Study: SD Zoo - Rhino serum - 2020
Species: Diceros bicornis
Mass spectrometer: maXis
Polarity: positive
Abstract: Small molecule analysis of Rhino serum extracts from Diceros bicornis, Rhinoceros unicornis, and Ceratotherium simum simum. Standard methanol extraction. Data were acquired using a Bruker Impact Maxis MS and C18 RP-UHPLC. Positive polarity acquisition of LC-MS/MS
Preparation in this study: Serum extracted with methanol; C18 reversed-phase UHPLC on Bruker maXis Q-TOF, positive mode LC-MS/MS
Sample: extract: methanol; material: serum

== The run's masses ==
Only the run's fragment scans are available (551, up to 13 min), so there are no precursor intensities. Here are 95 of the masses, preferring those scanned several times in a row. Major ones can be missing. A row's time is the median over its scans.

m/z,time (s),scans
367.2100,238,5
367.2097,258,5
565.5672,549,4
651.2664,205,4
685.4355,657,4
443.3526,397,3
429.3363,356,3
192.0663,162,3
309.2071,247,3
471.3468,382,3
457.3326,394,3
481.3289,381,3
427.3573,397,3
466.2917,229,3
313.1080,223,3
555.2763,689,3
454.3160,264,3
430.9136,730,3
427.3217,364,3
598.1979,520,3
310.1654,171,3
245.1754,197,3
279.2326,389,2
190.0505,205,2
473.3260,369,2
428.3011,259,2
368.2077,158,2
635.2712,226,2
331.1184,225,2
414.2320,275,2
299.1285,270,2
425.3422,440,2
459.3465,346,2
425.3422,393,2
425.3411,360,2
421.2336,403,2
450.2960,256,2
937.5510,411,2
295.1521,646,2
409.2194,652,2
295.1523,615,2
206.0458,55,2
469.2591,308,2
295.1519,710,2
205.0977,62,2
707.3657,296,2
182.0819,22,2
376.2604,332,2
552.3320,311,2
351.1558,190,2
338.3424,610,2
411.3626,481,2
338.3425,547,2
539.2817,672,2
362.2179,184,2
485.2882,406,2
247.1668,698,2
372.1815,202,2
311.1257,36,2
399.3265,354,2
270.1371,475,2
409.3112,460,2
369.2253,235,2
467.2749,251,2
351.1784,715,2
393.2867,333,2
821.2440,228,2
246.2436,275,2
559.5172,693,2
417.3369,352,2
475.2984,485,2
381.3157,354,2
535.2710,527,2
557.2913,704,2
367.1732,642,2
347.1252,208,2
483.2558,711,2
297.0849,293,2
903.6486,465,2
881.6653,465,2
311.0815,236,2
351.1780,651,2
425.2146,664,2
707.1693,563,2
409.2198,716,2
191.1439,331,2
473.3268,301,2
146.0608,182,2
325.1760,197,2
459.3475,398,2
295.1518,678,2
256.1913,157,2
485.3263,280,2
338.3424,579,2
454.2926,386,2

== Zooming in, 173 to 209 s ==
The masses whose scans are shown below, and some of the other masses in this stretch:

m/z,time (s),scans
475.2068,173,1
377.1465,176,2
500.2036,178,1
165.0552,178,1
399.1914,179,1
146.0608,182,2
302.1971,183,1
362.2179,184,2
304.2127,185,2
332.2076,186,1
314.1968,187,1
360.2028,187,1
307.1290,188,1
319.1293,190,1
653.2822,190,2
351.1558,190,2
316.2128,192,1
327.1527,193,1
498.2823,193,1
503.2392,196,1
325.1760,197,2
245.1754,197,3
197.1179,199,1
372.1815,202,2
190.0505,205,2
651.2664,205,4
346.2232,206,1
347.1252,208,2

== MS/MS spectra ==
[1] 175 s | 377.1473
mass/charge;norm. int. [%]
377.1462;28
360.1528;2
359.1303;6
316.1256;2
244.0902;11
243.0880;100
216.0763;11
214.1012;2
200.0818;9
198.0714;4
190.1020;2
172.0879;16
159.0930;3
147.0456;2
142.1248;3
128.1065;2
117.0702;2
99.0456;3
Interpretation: Tentative: Riboflavin (C17H20N4O6, [M+H]+), Cc1cc2nc3c(=O)[nH]c(=O)nc-3n(CC(O)C(O)C(O)CO)c2cc1C, or a close isomer. Belongs to Organoheterocyclic compounds / Pteridines and derivatives.
Annotated peaks: 99.0456: C5H7O2+; 172.0879: C10H10N3+; 243.0880: C11H15O6+; 377.1462: C17H21N4O6+ precursor

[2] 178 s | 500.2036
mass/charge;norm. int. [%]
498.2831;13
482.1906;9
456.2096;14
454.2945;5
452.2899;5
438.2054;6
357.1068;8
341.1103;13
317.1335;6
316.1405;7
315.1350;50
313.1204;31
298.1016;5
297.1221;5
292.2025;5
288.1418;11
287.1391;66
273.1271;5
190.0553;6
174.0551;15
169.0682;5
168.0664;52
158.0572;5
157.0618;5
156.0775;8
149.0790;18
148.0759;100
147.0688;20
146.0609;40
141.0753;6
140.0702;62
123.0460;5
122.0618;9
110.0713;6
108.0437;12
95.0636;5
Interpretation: Small ions: 156.0775 C6H10N3O2+, 110.0713 C5H8N3+.

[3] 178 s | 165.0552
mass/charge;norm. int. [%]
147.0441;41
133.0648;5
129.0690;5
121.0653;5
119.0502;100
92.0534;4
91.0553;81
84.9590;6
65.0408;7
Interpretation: The ion is C9H9O3+. Estimated probability 1.00. Class: Cinnamic acids and derivatives.
Annotated peaks: 91.0553: C7H7+; 119.0502: C8H7O+; 121.0653: C8H9O+; 147.0441: C9H7O2+

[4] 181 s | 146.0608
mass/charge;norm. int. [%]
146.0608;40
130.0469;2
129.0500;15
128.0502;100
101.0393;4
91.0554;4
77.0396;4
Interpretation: The ion is C9H8NO+. Estimated probability 1.00. Class: Isoquinolines and derivatives.
Annotated peaks: 128.0502: C9H6N+; 146.0608: C9H8NO+ precursor

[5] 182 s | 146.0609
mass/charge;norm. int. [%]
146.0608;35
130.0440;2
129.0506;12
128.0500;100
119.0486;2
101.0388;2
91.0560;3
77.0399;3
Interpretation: The ion is C9H8NO+. Estimated probability 1.00. Class: Isoquinolines and derivatives.
Annotated peaks: 128.0500: C9H6N+; 146.0608: C9H8NO+ precursor

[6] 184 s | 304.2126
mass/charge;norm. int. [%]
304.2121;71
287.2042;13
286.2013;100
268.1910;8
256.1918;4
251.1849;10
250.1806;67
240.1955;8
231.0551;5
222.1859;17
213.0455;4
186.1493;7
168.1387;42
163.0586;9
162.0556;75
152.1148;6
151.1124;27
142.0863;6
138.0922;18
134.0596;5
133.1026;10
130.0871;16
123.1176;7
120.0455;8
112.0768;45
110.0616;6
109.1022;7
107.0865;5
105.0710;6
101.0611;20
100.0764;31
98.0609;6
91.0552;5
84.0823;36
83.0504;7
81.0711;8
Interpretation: Likely formula C15H29NO5 ([M+H]+, ion C15H30NO5+). Estimated probability 0.99. Class: Fatty Acyls.
Structure candidates for C15H29NO5 [M+H]+, most likely first: 11% O=C(O)CCCCCCCC(O)CNCCCCC(=O)O (in silico); 89% something else
Annotated peaks: 81.0711: C6H9+; 83.0504: C5H7O+; 84.0823: C5H10N+; 91.0552: C7H7+; 98.0609: C5H8NO+; 100.0764: C5H10NO+; 101.0611: C5H9O2+; 105.0710: C8H9+; 107.0865: C8H11+; 109.1022: C8H13+; 110.0616: C6H8NO+; 112.0768: C6H10NO+; 120.0455: C7H6NO+; 123.1176: C9H15+; 130.0871: C6H12NO2+; 133.1026: C10H13+; 138.0922: C8H12NO+; 142.0863: C7H12NO2+; 151.1124: C10H15O+; 168.1387: C10H18NO+; 186.1493: C10H20NO2+; 222.1859: C14H24NO+; 250.1806: C15H24NO2+; 304.2121: C15H30NO5+ precursor

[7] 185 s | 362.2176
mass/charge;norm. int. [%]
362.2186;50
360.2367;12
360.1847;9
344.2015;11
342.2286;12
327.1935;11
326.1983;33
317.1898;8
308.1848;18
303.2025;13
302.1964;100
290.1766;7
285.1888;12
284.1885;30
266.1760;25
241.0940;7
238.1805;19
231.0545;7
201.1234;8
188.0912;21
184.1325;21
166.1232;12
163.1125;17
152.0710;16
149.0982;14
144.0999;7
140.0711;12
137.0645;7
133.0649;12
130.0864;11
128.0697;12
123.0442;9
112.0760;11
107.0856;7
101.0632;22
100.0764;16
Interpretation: Likely formula C17H31NO7 ([M+H]+, ion C17H32NO7+).

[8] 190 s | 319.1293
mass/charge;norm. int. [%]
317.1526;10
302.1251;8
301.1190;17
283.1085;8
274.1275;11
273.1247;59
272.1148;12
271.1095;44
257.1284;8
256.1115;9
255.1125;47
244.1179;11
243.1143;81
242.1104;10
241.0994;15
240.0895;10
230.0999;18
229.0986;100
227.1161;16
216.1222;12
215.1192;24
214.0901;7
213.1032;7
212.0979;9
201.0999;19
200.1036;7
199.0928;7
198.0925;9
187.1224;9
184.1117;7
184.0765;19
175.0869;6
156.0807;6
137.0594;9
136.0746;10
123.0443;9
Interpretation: The ion is C16H19N2O5+. Estimated probability 0.99.
Annotated peaks: 123.0443: C7H7O2+; 175.0869: C10H11N2O+; 184.0765: C12H10NO+; 198.0925: C13H12NO+; 213.1032: C13H13N2O+; 215.1192: C13H15N2O+; 229.0986: C13H13N2O2+; 241.0994: C14H13N2O2+; 243.1143: C14H15N2O2+; 255.1125: C12H17NO5+•; 271.1095: C15H15N2O3+; 273.1247: C15H17N2O3+; 283.1085: C16H15N2O3+; 301.1190: C16H17N2O4+

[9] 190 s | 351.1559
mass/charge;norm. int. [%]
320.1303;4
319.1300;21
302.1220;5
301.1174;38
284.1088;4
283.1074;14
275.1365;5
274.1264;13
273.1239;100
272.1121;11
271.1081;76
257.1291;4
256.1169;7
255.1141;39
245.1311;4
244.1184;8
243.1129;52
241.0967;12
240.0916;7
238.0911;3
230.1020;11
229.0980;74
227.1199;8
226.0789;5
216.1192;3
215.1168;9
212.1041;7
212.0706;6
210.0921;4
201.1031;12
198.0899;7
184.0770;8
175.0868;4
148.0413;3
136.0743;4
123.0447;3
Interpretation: Likely formula C17H22N2O6 ([M+H]+, ion C17H23N2O6+). Estimated probability 0.94.
Annotated peaks: 175.0868: C10H11N2O+; 184.0770: C12H10NO+; 201.1031: C12H13N2O+; 210.0921: C14H12NO+; 227.1199: C14H15N2O+; 229.0980: C13H13N2O2+; 241.0967: C11H15NO5+•; 255.1141: C15H15N2O2+; 257.1291: C15H17N2O2+; 271.1081: C15H15N2O3+; 273.1239: C15H17N2O3+; 283.1074: C13H17NO6+•; 319.1300: C16H19N2O5+

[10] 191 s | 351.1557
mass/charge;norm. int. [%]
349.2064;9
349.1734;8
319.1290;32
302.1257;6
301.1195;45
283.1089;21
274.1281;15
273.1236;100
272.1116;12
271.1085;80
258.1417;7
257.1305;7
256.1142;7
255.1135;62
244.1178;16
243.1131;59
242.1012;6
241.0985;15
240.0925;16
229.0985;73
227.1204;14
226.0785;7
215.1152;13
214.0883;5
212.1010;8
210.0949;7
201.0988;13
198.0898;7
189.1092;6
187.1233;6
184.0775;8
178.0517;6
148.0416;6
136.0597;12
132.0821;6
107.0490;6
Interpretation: Likely formula C17H22N2O6 ([M+H]+, ion C17H23N2O6+). Estimated probability 0.93.
Annotated peaks: 107.0490: C7H7O+; 132.0821: C9H10N+; 178.0517: C9H8NO3+; 184.0775: C12H10NO+; 187.1233: C12H15N2+; 214.0883: C13H12NO2+; 227.1204: C14H15N2O+; 229.0985: C13H13N2O2+; 241.0985: C14H13N2O2+; 255.1135: C15H15N2O2+; 257.1305: C15H17N2O2+; 271.1085: C15H15N2O3+; 273.1236: C12H19NO6+•; 283.1089: C16H15N2O3+; 301.1195: C16H17N2O4+

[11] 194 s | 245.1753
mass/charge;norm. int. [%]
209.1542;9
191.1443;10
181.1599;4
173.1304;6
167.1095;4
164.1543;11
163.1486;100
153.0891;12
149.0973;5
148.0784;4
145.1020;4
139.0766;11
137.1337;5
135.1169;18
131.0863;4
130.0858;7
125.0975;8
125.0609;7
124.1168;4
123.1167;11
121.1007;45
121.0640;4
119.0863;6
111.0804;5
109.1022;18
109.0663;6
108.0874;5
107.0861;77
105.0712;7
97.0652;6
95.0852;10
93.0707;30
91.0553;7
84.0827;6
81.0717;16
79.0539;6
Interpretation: Likely formula C13H24O4 ([M+H]+, ion C13H25O4+). Estimated probability 0.94. Class: Prenol lipids.
Annotated peaks: 79.0539: C6H7+; 91.0553: C7H7+; 93.0707: C7H9+; 95.0852: C7H11+; 97.0652: C6H9O+; 105.0712: C8H9+; 107.0861: C8H11+; 109.0663: C7H9O+; 109.1022: C8H13+; 111.0804: C7H11O+; 119.0863: C9H11+; 123.1167: C9H15+; 125.0609: C7H9O2+; 125.0975: C8H13O+; 131.0863: C10H11+; 135.1169: C10H15+; 137.1337: C10H17+; 149.0973: C10H13O+; 163.1486: C12H19+; 191.1443: C13H19O+; 209.1542: C13H21O2+

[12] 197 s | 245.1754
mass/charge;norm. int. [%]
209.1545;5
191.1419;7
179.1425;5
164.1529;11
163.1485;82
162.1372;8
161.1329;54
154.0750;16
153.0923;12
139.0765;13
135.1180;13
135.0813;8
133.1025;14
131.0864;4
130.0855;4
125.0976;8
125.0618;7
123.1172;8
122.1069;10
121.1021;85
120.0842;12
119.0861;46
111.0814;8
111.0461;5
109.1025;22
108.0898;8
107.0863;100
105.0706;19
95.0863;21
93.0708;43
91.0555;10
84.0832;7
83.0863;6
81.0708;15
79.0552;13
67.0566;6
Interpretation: Likely formula C13H24O4 ([M+H]+, ion C13H25O4+). Estimated probability 0.95. Class: Prenol lipids.
Annotated peaks: 79.0552: C6H7+; 81.0708: C6H9+; 83.0863: C6H11+; 91.0555: C7H7+; 93.0708: C7H9+; 95.0863: C7H11+; 105.0706: C8H9+; 107.0863: C8H11+; 109.1025: C8H13+; 111.0814: C7H11O+; 119.0861: C9H11+; 121.1021: C9H13+; 123.1172: C9H15+; 125.0976: C8H13O+; 131.0864: C10H11+; 133.1025: C10H13+; 135.1180: C10H15+; 161.1329: C12H17+; 163.1485: C12H19+; 209.1545: C13H21O2+

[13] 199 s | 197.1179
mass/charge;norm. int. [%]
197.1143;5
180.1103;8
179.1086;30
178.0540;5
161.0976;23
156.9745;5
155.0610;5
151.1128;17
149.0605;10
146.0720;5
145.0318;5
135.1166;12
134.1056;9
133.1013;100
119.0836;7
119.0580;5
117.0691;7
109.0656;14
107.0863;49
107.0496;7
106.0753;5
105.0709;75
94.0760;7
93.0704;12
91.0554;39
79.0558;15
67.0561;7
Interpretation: [M+H]+ of C11H16O3. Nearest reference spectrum Loliolide, CC1(C)CC(O)CC2(C)OC(=O)C=C12; the fit is partial, so an isomer is as likely. Belongs to Organoheterocyclic compounds / Benzofurans.
Annotated peaks: 91.0554: C7H7+; 93.0704: C7H9+; 105.0709: C8H9+; 107.0496: C7H7O+; 107.0863: C8H11+; 109.0656: C7H9O+; 133.1013: C10H13+; 151.1128: C10H15O+; 161.0976: C11H13O+; 179.1086: C11H15O2+

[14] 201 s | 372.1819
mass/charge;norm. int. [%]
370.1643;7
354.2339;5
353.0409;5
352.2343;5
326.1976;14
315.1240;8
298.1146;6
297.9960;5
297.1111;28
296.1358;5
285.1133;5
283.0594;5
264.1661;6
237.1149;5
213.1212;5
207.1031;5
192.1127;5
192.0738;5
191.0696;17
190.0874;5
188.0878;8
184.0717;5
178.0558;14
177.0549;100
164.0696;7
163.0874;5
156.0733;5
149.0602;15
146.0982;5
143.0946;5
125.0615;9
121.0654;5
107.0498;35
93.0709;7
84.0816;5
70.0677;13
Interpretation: The ion is C21H26NO5+. Estimated probability 0.96.
Annotated peaks: 84.0816: C5H10N+; 93.0709: C7H9+; 107.0498: C7H7O+; 121.0654: C8H9O+; 125.0615: C7H9O2+; 146.0982: C10H12N+; 149.0602: C9H9O2+; 177.0549: C10H9O3+; 190.0874: C11H12NO2+; 207.1031: C12H15O3+; 285.1133: C17H17O4+; 315.1240: C18H19O5+

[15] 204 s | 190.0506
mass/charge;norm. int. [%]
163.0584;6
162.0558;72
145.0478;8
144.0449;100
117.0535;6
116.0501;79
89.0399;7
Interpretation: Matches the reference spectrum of Kynurenic acid. Formula C10H7NO3, ion [M+H]+, structure O=C(O)c1cc(O)c2ccccc2n1. (Organoheterocyclic compounds > Quinolines and derivatives).
Annotated peaks: 89.0399: C7H5+; 116.0501: C8H6N+; 144.0449: C9H6NO+; 162.0558: C9H8NO2+

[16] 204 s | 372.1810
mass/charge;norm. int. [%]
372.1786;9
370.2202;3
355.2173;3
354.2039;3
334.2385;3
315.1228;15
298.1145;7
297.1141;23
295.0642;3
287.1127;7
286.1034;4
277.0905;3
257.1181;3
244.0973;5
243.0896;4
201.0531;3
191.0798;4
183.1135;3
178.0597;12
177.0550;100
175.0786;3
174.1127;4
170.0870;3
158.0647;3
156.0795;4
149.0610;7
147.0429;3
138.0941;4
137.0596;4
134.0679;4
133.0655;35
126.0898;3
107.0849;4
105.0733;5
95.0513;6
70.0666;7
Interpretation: The ion is C21H26NO5+. Estimated probability 0.99.
Annotated peaks: 133.0655: C9H9O+; 137.0596: C8H9O2+; 149.0610: C9H9O2+; 177.0550: C10H9O3+; 244.0973: C14H14NO3+; 297.1141: C18H17O4+; 372.1786: C21H26NO5+ precursor

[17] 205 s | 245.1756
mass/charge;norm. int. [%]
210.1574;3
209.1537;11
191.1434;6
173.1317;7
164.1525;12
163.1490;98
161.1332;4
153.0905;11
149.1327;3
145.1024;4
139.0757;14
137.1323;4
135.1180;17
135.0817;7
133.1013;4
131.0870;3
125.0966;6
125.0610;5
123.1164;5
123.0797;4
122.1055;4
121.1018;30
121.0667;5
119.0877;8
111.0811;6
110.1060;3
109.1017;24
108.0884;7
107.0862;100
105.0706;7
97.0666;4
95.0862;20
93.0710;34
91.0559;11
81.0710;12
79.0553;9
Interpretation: Likely formula C13H24O4 ([M+H]+, ion C13H25O4+). Estimated probability 0.95. Class: Prenol lipids.
Annotated peaks: 79.0553: C6H7+; 81.0710: C6H9+; 93.0710: C7H9+; 95.0862: C7H11+; 105.0706: C8H9+; 107.0862: C8H11+; 109.1017: C8H13+; 111.0811: C7H11O+; 121.1018: C9H13+; 125.0610: C7H9O2+; 125.0966: C8H13O+; 135.1180: C10H15+; 163.1490: C12H19+; 191.1434: C13H19O+

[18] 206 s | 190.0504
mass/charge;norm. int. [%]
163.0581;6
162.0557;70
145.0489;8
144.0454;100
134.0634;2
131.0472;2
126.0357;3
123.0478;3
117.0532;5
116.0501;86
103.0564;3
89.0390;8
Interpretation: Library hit: Kynurenic acid; C10H7NO3; [M+H]+; O=C(O)c1cc(O)c2ccccc2n1. Belongs to Quinolines and derivatives.
Annotated peaks: 89.0390: C7H5+; 116.0501: C8H6N+; 144.0454: C9H6NO+; 162.0557: C9H8NO2+

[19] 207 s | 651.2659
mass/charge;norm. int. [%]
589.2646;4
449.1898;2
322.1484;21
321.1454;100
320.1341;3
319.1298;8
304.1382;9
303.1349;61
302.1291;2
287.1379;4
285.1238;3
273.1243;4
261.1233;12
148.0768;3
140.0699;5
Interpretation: Ion formula probably C33H39N4O10+. Estimated probability 0.64.
Annotated peaks: 273.1243: C15H17N2O3+; 303.1349: C16H19N2O4+; 319.1298: C16H19N2O5+; 321.1454: C16H21N2O5+

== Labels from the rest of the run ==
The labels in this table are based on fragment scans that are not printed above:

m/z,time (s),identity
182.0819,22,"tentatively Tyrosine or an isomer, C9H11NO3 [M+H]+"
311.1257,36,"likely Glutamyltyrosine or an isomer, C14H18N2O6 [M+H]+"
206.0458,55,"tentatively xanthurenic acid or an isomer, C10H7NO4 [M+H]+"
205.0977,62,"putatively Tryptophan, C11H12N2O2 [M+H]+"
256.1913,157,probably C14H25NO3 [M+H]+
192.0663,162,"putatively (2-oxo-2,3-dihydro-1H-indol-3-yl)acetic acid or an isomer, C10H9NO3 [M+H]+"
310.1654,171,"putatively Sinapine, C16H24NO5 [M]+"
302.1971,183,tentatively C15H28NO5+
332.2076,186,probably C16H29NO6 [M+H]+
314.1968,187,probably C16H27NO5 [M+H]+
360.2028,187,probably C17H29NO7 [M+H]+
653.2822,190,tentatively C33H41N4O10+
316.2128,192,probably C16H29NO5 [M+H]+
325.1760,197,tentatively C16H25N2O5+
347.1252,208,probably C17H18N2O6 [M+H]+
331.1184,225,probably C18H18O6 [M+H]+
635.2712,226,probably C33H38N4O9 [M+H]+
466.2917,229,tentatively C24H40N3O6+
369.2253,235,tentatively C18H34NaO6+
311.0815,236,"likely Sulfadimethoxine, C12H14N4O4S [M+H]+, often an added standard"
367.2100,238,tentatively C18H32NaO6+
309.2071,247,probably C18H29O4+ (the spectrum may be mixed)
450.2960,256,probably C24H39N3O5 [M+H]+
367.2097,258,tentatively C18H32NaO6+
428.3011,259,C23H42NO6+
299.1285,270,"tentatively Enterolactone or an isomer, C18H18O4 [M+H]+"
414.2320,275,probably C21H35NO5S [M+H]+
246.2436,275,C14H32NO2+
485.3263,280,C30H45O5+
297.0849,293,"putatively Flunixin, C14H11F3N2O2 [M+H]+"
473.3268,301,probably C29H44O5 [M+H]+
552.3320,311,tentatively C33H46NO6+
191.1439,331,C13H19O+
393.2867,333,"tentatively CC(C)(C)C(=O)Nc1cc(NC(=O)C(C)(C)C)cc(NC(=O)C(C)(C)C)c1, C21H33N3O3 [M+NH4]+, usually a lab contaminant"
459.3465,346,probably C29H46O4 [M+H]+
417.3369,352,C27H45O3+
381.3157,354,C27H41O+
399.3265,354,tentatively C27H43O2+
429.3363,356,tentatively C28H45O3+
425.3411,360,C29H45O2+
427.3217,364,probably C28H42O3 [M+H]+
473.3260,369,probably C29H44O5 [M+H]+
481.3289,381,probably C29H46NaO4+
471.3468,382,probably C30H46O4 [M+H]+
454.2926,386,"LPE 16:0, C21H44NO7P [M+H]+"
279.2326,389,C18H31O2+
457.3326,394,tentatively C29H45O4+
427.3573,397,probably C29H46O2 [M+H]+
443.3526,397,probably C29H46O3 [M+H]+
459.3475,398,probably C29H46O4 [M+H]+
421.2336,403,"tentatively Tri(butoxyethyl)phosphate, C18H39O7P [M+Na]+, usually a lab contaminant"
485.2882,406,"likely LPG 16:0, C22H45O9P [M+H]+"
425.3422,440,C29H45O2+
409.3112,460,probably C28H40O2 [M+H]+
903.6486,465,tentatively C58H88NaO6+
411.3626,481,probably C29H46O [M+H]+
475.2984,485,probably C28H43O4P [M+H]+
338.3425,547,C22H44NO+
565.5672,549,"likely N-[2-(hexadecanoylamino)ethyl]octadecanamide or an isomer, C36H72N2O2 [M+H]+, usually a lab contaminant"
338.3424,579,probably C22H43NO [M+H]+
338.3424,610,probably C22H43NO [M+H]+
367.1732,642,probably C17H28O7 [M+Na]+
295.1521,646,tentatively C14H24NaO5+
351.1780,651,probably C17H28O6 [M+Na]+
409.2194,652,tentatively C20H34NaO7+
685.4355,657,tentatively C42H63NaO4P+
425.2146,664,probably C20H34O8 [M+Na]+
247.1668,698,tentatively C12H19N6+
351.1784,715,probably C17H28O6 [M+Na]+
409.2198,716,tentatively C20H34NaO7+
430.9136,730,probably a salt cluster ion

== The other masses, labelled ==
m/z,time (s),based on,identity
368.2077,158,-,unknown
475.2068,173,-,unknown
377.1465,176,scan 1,"tentatively Riboflavin or an isomer, C17H20N4O6 [M+H]+"
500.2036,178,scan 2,unknown
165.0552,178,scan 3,C9H9O3+
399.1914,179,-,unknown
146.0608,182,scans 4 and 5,C9H8NO+
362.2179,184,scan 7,probably C17H31NO7 [M+H]+
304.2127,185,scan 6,probably C15H29NO5 [M+H]+
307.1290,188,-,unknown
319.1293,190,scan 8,C16H19N2O5+
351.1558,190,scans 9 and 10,probably C17H22N2O6 [M+H]+
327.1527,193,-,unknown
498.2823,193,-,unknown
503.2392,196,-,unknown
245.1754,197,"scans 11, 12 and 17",probably C13H24O4 [M+H]+
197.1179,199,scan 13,"tentatively Loliolide or an isomer, C11H16O3 [M+H]+"
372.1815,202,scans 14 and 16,C21H26NO5+
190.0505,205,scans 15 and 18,"putatively Kynurenic acid, C10H7NO3 [M+H]+"
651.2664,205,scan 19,tentatively C33H39N4O10+
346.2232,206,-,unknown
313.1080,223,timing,probably [M+H-H2O]+ of the molecule that gives 331.1184 (C18H18O6)
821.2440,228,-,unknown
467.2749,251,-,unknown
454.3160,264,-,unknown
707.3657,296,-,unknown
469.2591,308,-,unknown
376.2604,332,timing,"probably [M+H]+ of the molecule that gives 393.2867 (C21H33N3O3), usually a lab contaminant"
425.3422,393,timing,probably [M+H-H2O]+ of the molecule that gives 443.3526 (C29H46O3)
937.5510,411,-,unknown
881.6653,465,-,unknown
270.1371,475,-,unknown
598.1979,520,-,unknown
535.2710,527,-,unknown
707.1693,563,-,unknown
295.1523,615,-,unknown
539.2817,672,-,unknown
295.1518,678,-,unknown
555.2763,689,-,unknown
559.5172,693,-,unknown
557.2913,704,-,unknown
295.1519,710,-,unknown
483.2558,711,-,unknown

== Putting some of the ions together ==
- At 225 s, 2 masses probably come from one molecule, C18H18O6: 331.1184 [M+H]+ and 313.1080 [M+H-H2O]+.
- At 333 s, 2 masses probably come from one molecule, tentatively CC(C)(C)C(=O)Nc1cc(NC(=O)C(C)(C)C)cc(NC(=O)C(C)(C)C)c1 (C21H33N3O3), usually a lab contaminant: 393.2867 [M+NH4]+ and 376.2604 [M+H]+.
- At 397 s, 2 masses probably come from one molecule, C29H46O3: 443.3526 [M+H]+ and 425.3422 [M+H-H2O]+.